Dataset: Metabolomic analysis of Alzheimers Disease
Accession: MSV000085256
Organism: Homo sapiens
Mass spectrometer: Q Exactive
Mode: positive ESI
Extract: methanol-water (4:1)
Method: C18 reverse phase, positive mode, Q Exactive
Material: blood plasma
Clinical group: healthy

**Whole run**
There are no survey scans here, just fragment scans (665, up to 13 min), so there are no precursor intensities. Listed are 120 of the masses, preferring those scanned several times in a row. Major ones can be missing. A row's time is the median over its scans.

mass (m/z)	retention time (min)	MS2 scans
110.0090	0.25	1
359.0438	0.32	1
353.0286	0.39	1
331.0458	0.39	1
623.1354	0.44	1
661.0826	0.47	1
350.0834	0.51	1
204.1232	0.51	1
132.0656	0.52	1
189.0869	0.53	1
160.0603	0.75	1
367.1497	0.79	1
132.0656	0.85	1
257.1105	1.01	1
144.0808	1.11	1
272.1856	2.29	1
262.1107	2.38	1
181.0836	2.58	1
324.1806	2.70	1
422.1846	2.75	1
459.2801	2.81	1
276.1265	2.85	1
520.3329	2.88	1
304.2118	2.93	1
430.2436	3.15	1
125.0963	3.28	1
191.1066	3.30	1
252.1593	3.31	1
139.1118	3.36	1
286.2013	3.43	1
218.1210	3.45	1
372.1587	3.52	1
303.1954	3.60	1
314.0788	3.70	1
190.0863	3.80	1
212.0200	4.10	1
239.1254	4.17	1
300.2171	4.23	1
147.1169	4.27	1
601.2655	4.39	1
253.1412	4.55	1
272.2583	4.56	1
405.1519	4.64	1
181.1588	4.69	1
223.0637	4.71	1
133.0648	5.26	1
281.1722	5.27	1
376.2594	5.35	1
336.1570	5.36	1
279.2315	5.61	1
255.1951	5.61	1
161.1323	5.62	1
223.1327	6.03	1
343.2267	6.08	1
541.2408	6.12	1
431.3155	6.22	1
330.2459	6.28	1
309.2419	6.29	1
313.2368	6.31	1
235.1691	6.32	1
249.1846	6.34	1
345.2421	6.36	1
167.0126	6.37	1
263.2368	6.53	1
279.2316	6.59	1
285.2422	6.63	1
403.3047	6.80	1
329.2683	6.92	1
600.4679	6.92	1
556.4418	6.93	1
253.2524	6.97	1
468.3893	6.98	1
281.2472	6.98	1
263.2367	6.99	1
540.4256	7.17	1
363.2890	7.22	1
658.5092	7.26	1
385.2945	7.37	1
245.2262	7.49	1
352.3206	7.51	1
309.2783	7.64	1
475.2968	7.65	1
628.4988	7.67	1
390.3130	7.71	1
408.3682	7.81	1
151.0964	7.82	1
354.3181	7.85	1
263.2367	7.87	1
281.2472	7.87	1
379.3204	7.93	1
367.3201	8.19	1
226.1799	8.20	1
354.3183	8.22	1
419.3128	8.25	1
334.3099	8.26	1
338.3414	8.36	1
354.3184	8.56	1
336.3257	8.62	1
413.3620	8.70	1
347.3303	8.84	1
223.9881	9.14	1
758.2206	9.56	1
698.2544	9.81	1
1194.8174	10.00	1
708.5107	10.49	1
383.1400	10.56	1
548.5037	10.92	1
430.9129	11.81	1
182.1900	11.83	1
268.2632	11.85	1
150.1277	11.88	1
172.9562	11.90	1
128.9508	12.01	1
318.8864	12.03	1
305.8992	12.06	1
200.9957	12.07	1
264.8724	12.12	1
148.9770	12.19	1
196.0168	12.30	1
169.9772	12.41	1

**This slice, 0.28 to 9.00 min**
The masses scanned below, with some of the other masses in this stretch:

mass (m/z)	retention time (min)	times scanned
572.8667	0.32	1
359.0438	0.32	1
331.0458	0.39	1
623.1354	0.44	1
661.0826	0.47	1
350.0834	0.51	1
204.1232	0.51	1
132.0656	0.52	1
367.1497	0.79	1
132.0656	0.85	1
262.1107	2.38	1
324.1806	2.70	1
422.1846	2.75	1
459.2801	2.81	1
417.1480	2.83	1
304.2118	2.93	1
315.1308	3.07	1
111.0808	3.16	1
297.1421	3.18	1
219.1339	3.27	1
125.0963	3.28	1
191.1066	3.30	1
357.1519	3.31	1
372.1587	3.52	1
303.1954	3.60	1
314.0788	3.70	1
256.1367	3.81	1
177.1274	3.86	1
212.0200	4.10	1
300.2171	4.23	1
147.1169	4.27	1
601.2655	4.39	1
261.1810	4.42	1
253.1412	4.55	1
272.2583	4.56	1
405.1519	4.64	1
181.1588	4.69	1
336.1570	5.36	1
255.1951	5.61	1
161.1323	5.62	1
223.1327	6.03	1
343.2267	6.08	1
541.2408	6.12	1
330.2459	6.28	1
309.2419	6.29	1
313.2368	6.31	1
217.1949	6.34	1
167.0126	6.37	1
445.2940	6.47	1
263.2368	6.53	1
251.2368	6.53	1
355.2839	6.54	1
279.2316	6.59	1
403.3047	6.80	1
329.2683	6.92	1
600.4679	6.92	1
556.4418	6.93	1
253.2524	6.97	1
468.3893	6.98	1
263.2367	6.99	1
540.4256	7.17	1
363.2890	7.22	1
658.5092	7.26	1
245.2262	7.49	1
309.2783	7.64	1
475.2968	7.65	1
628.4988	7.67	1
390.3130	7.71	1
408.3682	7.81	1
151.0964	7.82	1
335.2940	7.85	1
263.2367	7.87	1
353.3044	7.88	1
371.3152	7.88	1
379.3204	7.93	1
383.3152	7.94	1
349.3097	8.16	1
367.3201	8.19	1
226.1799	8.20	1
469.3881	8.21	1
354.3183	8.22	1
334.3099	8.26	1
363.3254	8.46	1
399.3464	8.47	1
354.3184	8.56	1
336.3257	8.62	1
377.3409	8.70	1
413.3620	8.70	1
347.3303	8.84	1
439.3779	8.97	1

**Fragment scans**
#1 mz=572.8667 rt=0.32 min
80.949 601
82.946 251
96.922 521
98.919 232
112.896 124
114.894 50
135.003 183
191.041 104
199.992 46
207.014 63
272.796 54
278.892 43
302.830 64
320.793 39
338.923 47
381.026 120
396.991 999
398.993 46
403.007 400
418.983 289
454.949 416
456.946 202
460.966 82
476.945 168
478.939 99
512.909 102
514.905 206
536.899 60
Likely inorganic or metal-containing ion.

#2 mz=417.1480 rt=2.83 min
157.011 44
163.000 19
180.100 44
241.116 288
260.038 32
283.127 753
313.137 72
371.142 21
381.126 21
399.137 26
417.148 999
Mass differences fit C6H8O6 to 241.116. Formula candidates: C15H26N2NaO10+, score 0.82. If right, neutral C15H26N2O10, [M+Na]+.

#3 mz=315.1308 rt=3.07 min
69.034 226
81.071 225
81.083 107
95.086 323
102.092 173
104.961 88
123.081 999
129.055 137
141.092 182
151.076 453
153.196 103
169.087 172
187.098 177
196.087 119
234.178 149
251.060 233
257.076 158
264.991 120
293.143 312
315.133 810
Low-mass fragments fit 151.076 C9H11O2+, 123.081 C8H11O+, 95.086 C7H11+, 81.071 C6H9+, 69.034 C4H5O+. Formula candidates: C10H24N2O7P+, score 0.14.

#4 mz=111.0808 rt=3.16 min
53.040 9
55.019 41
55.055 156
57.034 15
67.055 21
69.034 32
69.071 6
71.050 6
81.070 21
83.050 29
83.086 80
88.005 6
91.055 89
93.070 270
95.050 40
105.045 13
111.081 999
Mass differences fit H2O to 93.070, CO to 83.086, C3H6 to 69.034, C4H8 to 55.019. Likely formula C7H10O ([M+H]+, ion C7H11O+).

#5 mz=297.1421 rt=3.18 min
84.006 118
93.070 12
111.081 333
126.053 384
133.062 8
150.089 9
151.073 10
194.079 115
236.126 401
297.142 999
Likely formula C12H22N2O5 ([M+Na]+, ion C12H22N2NaO5+).
Chance of each structure for C12H22N2O5 [M+Na]+: 0.13 CC(=O)CC(C)(COC(N)=O)COC(=O)NC(C)C (in silico) | 0.87 other

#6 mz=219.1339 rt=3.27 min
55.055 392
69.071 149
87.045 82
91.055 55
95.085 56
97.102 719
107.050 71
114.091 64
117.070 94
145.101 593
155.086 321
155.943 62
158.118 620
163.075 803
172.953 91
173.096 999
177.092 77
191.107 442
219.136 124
Ion formula C9H19N2O4+; adduct and structure open.

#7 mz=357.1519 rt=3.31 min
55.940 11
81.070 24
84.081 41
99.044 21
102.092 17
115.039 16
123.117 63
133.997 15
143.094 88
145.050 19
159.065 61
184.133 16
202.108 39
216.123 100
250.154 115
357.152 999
Low-mass fragments fit 145.050 C6H9O4+, 123.117 C9H15+, 99.044 C5H7O2+, 84.081 C5H10N+, 81.070 C6H9+. Often a marker: 84.081 (lysine or pipecolate immonium); isomers are possible.

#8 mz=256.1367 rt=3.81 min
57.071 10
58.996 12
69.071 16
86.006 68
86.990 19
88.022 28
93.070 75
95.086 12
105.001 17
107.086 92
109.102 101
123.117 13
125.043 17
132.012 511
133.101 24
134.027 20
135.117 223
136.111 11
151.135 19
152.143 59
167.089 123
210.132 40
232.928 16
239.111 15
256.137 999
Likely formula C13H21NO2S ([M+H]+, ion C13H22NO2S+).
Chance of each structure for C13H21NO2S [M+H]+: 0.16 CC(C)=CCCC(C)=CC1NC(C(=O)O)CS1 (in silico) | 0.04 CC1=CCC(CC2NC(C(=O)O)CS2)C1(C)C | 0.03 CC1=CCCC(C)(C)C1C1NC(C(=O)O)CS1 (in silico) | 0.77 other

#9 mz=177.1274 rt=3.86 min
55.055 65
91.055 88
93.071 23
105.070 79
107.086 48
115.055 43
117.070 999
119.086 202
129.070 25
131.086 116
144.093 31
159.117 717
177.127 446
Ion formula C12H17O+; adduct and structure open.

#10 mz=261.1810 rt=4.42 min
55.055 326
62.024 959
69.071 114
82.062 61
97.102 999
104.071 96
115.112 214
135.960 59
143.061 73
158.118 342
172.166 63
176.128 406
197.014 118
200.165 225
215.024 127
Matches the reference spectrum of Carisoprodol. Formula C12H24N2O4, ion [M+H]+, structure CCCC(C)(COC(N)=O)COC(=O)NC(C)C.

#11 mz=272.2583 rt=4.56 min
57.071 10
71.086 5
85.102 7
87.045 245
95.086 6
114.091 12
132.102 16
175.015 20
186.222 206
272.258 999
Likely 3-carboxypropyl-decyl-dimethylazanium, CCCCCCCCCC[N+](C)(C)CCCC(=O)O or a close isomer (C16H34NO2, [M]+).

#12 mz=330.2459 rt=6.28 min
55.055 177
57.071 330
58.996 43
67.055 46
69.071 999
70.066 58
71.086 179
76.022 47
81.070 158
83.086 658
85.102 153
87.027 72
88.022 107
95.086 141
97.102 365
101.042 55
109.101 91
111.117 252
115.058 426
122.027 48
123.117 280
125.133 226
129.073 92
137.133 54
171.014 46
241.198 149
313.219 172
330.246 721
Likely formula C18H35NO2S ([M+H]+, ion C18H36NO2S+).

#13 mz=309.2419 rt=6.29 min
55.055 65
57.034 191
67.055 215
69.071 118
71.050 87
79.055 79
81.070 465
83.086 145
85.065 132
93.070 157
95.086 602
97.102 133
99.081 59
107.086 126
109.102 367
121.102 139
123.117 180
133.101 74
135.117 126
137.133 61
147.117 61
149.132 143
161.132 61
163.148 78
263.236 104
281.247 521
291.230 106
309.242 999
Ion formula C19H33O3+; adduct and structure open.

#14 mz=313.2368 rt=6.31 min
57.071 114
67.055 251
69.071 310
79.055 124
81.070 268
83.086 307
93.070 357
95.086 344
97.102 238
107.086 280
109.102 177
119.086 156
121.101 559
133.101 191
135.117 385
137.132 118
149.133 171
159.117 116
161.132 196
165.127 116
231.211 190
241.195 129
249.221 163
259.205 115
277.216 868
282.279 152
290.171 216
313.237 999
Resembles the [M+H-H2O]+ spectrum of FA 18:2;O3 (m/z 311.2217); the precursor differs by +H2. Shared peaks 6, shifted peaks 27. Ion formula C18H33O4+. Reads as two more hydrogens (a reduced form). The formula is firmer than the structure.

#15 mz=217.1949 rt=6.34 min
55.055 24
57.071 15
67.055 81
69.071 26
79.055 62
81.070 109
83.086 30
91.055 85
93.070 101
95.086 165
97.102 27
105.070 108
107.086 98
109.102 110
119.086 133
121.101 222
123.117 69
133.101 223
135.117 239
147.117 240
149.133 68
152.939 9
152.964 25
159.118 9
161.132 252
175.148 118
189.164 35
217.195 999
Ion formula C16H25+; adduct and structure open.

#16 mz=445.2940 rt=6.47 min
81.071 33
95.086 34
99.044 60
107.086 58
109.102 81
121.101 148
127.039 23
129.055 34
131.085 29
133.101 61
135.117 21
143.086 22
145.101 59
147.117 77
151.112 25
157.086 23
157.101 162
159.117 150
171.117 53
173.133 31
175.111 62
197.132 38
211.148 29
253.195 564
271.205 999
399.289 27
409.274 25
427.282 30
Ion formula C27H41O5+; adduct and structure open. Likely class: Steroids and steroid derivatives.

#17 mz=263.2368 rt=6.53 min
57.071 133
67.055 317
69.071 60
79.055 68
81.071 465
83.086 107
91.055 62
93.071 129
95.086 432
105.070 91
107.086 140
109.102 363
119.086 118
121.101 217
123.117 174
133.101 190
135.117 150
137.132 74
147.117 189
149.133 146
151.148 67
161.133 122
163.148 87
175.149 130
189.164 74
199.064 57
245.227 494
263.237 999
Ion formula C18H31O+; adduct and structure open. Likely class: Fatty Acyls.

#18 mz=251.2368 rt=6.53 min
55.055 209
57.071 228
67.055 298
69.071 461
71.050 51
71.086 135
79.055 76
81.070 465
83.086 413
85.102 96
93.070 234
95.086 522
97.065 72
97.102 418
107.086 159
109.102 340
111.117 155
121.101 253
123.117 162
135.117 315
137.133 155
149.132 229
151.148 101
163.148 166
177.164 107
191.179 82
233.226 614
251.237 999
Ion formula C17H31O+; adduct and structure open.

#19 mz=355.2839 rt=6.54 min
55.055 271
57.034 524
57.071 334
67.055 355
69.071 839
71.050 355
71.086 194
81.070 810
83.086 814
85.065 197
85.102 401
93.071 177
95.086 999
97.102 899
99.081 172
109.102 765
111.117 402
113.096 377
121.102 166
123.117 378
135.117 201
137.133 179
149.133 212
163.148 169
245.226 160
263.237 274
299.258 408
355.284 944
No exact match. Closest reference: MG 16:1 ([M+H-H2O]+ 311.2581), shifted by +44.0262 (+C2H4O). (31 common, 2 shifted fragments) Ion formula C21H39O4+. The link is tentative.

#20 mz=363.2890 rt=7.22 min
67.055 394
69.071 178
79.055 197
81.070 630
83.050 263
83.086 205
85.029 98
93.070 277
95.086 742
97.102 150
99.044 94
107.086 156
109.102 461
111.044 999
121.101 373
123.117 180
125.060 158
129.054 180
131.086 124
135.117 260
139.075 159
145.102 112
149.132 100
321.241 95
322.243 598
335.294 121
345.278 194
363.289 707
Ion formula C23H39O3+; adduct and structure open.

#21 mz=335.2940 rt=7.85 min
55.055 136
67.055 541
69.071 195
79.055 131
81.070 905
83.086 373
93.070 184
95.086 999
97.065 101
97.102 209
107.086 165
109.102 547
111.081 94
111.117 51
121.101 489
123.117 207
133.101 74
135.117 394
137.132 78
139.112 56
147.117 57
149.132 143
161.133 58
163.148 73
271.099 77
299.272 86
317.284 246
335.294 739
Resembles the [M+H-H2O]+ spectrum of FA 18:1 (m/z 265.2526); the precursor differs by +C4H6O. (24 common, 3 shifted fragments) Ion formula C22H39O2+. The formula is firmer than the structure.

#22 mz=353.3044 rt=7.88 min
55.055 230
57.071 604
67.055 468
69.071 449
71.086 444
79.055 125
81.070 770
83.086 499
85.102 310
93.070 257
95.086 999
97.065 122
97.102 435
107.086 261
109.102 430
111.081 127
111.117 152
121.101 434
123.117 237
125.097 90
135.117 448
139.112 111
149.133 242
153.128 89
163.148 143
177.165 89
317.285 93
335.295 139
Ion formula C22H41O3+; adduct and structure open.

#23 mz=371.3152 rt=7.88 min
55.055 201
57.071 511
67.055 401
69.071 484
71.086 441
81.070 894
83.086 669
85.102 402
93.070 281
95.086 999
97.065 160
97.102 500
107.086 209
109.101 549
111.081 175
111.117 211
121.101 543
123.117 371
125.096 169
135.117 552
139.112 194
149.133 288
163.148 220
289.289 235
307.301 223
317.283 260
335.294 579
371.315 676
Mass differences fit CH2O2 + H2O to 307.301. Likely Docosanedioate, O=C(O)CCCCCCCCCCCCCCCCCCCCC(=O)O or a close isomer (C22H42O4, [M+H]+). Likely class: Fatty Acyls.

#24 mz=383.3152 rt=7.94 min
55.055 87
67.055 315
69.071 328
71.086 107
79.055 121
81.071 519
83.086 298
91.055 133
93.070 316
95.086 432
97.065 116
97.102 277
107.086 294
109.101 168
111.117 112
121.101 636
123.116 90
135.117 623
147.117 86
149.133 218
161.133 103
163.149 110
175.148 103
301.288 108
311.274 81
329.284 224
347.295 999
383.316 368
Ion formula C23H43O4+; adduct and structure open.

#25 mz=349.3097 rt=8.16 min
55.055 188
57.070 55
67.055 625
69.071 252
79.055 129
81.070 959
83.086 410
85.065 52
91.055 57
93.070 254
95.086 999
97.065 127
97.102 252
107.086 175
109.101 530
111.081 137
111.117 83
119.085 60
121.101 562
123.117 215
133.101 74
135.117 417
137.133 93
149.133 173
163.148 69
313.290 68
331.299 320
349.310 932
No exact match. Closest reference: FA 17:2;O ([M+H-H2O]+ 265.2162), shifted by +84.0939 (+C6H12). (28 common, 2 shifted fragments) That gives C23H41O2+. Likely change: C6H12 more (longer chain). The formula is firmer than the structure.

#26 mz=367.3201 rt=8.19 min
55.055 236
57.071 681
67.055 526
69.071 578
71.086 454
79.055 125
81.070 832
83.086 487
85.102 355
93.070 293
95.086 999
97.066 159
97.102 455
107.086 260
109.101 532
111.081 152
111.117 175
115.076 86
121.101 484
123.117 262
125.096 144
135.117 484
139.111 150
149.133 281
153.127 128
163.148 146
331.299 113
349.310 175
[M+H-H2O]+ of MG 20:1, C23H44O4.

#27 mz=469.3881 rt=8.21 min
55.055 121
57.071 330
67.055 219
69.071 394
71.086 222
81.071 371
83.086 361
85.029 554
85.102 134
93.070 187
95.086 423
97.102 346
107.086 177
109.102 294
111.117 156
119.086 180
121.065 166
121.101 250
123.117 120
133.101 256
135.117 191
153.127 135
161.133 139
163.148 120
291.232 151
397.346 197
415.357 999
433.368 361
Ion formula probably C28H53O5+. Another ion of the same compound would help confirm this.

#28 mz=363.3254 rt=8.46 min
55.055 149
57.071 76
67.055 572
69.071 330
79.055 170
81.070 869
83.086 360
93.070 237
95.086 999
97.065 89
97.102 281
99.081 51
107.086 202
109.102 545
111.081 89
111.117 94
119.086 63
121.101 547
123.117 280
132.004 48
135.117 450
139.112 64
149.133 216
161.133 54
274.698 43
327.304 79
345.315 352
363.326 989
Ion formula C24H43O2+; adduct and structure open. Likely class: Fatty Acyls.

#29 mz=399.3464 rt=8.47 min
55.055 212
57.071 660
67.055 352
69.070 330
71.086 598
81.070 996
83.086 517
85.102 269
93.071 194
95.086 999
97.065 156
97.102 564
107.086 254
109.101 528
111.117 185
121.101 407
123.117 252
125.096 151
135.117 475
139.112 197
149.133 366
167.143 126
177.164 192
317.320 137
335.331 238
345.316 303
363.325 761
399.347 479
Mass differences fit 2 H2O to 363.325, 3 H2O to 345.316, CH2O2 + H2O to 335.331. Tentatively Tetracosanedioic acid, O=C(O)CCCCCCCCCCCCCCCCCCCCCCC(=O)O or a related isomer (C24H46O4, [M+H]+). Likely class: Fatty Acyls.

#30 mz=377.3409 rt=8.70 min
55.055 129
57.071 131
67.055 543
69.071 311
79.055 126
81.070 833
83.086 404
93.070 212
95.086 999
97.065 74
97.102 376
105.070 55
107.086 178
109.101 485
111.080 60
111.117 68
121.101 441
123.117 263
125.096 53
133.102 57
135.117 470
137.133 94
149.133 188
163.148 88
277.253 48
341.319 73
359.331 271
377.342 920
Ion formula C25H45O2+; adduct and structure open. Likely class: Fatty Acyls.

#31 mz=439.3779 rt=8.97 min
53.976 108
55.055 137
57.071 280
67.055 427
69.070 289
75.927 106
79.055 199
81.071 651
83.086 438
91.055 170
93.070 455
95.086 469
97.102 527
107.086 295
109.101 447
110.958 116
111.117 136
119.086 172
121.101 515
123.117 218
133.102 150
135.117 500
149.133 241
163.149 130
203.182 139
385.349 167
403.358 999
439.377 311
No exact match. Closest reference: MG 24:1 ([M+H]+ 441.3938), shifted by -2.0157 (-H2). 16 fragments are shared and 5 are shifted. Formula C27H50O4, [M+H]+. Treat the relationship as a lead only.

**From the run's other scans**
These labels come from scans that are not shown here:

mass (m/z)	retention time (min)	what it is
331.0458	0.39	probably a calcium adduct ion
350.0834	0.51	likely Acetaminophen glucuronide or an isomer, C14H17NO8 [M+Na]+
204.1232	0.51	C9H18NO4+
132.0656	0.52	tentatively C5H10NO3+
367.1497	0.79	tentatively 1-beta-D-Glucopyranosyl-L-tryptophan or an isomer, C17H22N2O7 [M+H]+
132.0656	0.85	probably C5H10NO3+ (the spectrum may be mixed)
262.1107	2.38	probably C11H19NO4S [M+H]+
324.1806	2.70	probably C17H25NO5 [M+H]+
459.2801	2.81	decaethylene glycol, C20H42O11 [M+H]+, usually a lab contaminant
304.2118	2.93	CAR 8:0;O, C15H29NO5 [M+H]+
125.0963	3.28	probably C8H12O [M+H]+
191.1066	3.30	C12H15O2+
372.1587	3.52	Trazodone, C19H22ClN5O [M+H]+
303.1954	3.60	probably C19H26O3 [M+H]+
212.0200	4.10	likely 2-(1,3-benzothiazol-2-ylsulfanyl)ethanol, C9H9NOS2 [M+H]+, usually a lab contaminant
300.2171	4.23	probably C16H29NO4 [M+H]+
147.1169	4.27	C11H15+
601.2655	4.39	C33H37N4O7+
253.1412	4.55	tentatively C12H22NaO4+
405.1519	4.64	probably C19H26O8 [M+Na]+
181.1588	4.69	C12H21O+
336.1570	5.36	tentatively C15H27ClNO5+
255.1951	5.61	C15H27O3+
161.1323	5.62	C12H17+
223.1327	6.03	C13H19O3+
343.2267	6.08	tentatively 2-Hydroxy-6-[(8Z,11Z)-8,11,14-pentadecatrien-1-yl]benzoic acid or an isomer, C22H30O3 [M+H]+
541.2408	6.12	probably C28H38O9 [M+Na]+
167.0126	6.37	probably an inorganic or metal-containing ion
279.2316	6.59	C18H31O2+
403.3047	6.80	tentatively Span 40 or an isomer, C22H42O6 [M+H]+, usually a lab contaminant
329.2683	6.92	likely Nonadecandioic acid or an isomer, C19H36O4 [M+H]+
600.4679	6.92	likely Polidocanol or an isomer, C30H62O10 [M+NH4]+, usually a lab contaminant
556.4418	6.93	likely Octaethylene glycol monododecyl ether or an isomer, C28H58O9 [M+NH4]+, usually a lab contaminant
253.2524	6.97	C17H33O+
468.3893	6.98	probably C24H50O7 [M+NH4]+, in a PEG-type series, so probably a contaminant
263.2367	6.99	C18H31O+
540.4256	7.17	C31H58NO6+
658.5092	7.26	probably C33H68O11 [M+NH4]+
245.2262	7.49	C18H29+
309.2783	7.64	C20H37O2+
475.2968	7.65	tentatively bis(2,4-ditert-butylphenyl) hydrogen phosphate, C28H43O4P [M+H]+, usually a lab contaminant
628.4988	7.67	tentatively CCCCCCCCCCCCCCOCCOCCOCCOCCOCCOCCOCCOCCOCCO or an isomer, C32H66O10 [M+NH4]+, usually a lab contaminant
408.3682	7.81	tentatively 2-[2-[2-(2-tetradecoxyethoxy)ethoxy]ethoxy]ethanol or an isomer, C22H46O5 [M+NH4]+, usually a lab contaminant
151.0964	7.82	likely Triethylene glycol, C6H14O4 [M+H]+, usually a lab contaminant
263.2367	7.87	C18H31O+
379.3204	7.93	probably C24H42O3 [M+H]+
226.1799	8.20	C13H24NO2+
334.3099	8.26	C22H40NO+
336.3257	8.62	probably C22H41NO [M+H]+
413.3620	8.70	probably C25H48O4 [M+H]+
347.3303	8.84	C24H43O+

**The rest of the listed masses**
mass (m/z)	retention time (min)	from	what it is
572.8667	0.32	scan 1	probably an inorganic or metal-containing ion
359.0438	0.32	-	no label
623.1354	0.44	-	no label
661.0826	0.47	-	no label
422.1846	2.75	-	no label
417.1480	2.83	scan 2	no label
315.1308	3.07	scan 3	no label
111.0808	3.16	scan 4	probably C7H10O [M+H]+
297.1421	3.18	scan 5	probably C12H22N2O5 [M+Na]+
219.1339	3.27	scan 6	probably C9H19N2O4+
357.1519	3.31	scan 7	no label
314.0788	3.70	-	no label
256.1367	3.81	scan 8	probably C13H21NO2S [M+H]+
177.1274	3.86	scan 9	C12H17O+
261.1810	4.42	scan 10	putatively Carisoprodol, C12H24N2O4 [M+H]+
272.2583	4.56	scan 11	likely 3-carboxypropyl-decyl-dimethylazanium or an isomer, C16H34NO2 [M]+, usually a lab contaminant
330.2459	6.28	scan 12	probably C18H35NO2S [M+H]+
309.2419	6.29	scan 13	C19H33O3+
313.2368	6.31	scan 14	C18H33O4+
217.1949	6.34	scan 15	C16H25+
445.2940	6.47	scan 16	C27H41O5+
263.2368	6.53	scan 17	C18H31O+
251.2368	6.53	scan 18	C17H31O+
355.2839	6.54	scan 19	C21H39O4+
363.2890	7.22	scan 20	C23H39O3+
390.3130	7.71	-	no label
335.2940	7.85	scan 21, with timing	probably [M+H-2H2O]+ of the molecule that gives 371.3152 (likely Docosanedioate or an isomer), though it lies in a PEG-type series
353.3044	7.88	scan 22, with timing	probably [M+H-H2O]+ of the molecule that gives 371.3152 (likely Docosanedioate or an isomer), though it lies in a PEG-type series
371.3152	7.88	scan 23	likely Docosanedioate or an isomer, C22H42O4 [M+H]+, though it lies in a PEG-type series
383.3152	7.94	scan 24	C23H43O4+
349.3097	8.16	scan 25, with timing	probably [M+H-2H2O]+ of the molecule that gives 367.3201 (MG 20:1)
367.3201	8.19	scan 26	MG 20:1, C23H44O4 [M+H-H2O]+
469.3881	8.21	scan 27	tentatively C28H53O5+
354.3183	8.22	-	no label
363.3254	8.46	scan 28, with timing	probably [M+H-2H2O]+ of the molecule that gives 399.3464 (tentatively Tetracosanedioic acid or an isomer)
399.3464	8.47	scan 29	tentatively Tetracosanedioic acid or an isomer, C24H46O4 [M+H]+
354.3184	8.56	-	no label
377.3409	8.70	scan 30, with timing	probably [M+H-2H2O]+ of the molecule that gives 413.3620 (C25H48O4)
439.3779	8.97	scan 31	probably C27H50O4 [M+H]+

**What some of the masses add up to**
- At 7.88 min, 3 masses probably come from one molecule, likely Docosanedioate or an isomer (C22H42O4), though it lies in a PEG-type series: 371.3152 [M+H]+, 353.3044 [M+H-H2O]+ and 335.2940 [M+H-2H2O]+.
- At 8.19 min, 2 masses probably come from one molecule, MG 20:1 (C23H44O4): 367.3201 [M+H-H2O]+ and 349.3097 [M+H-2H2O]+.
- At 8.47 min, 2 masses probably come from one molecule, tentatively Tetracosanedioic acid or an isomer (C24H46O4): 399.3464 [M+H]+ and 363.3254 [M+H-2H2O]+.
- At 8.70 min, 2 masses probably come from one molecule, C25H48O4: 413.3620 [M+H]+ and 377.3409 [M+H-2H2O]+.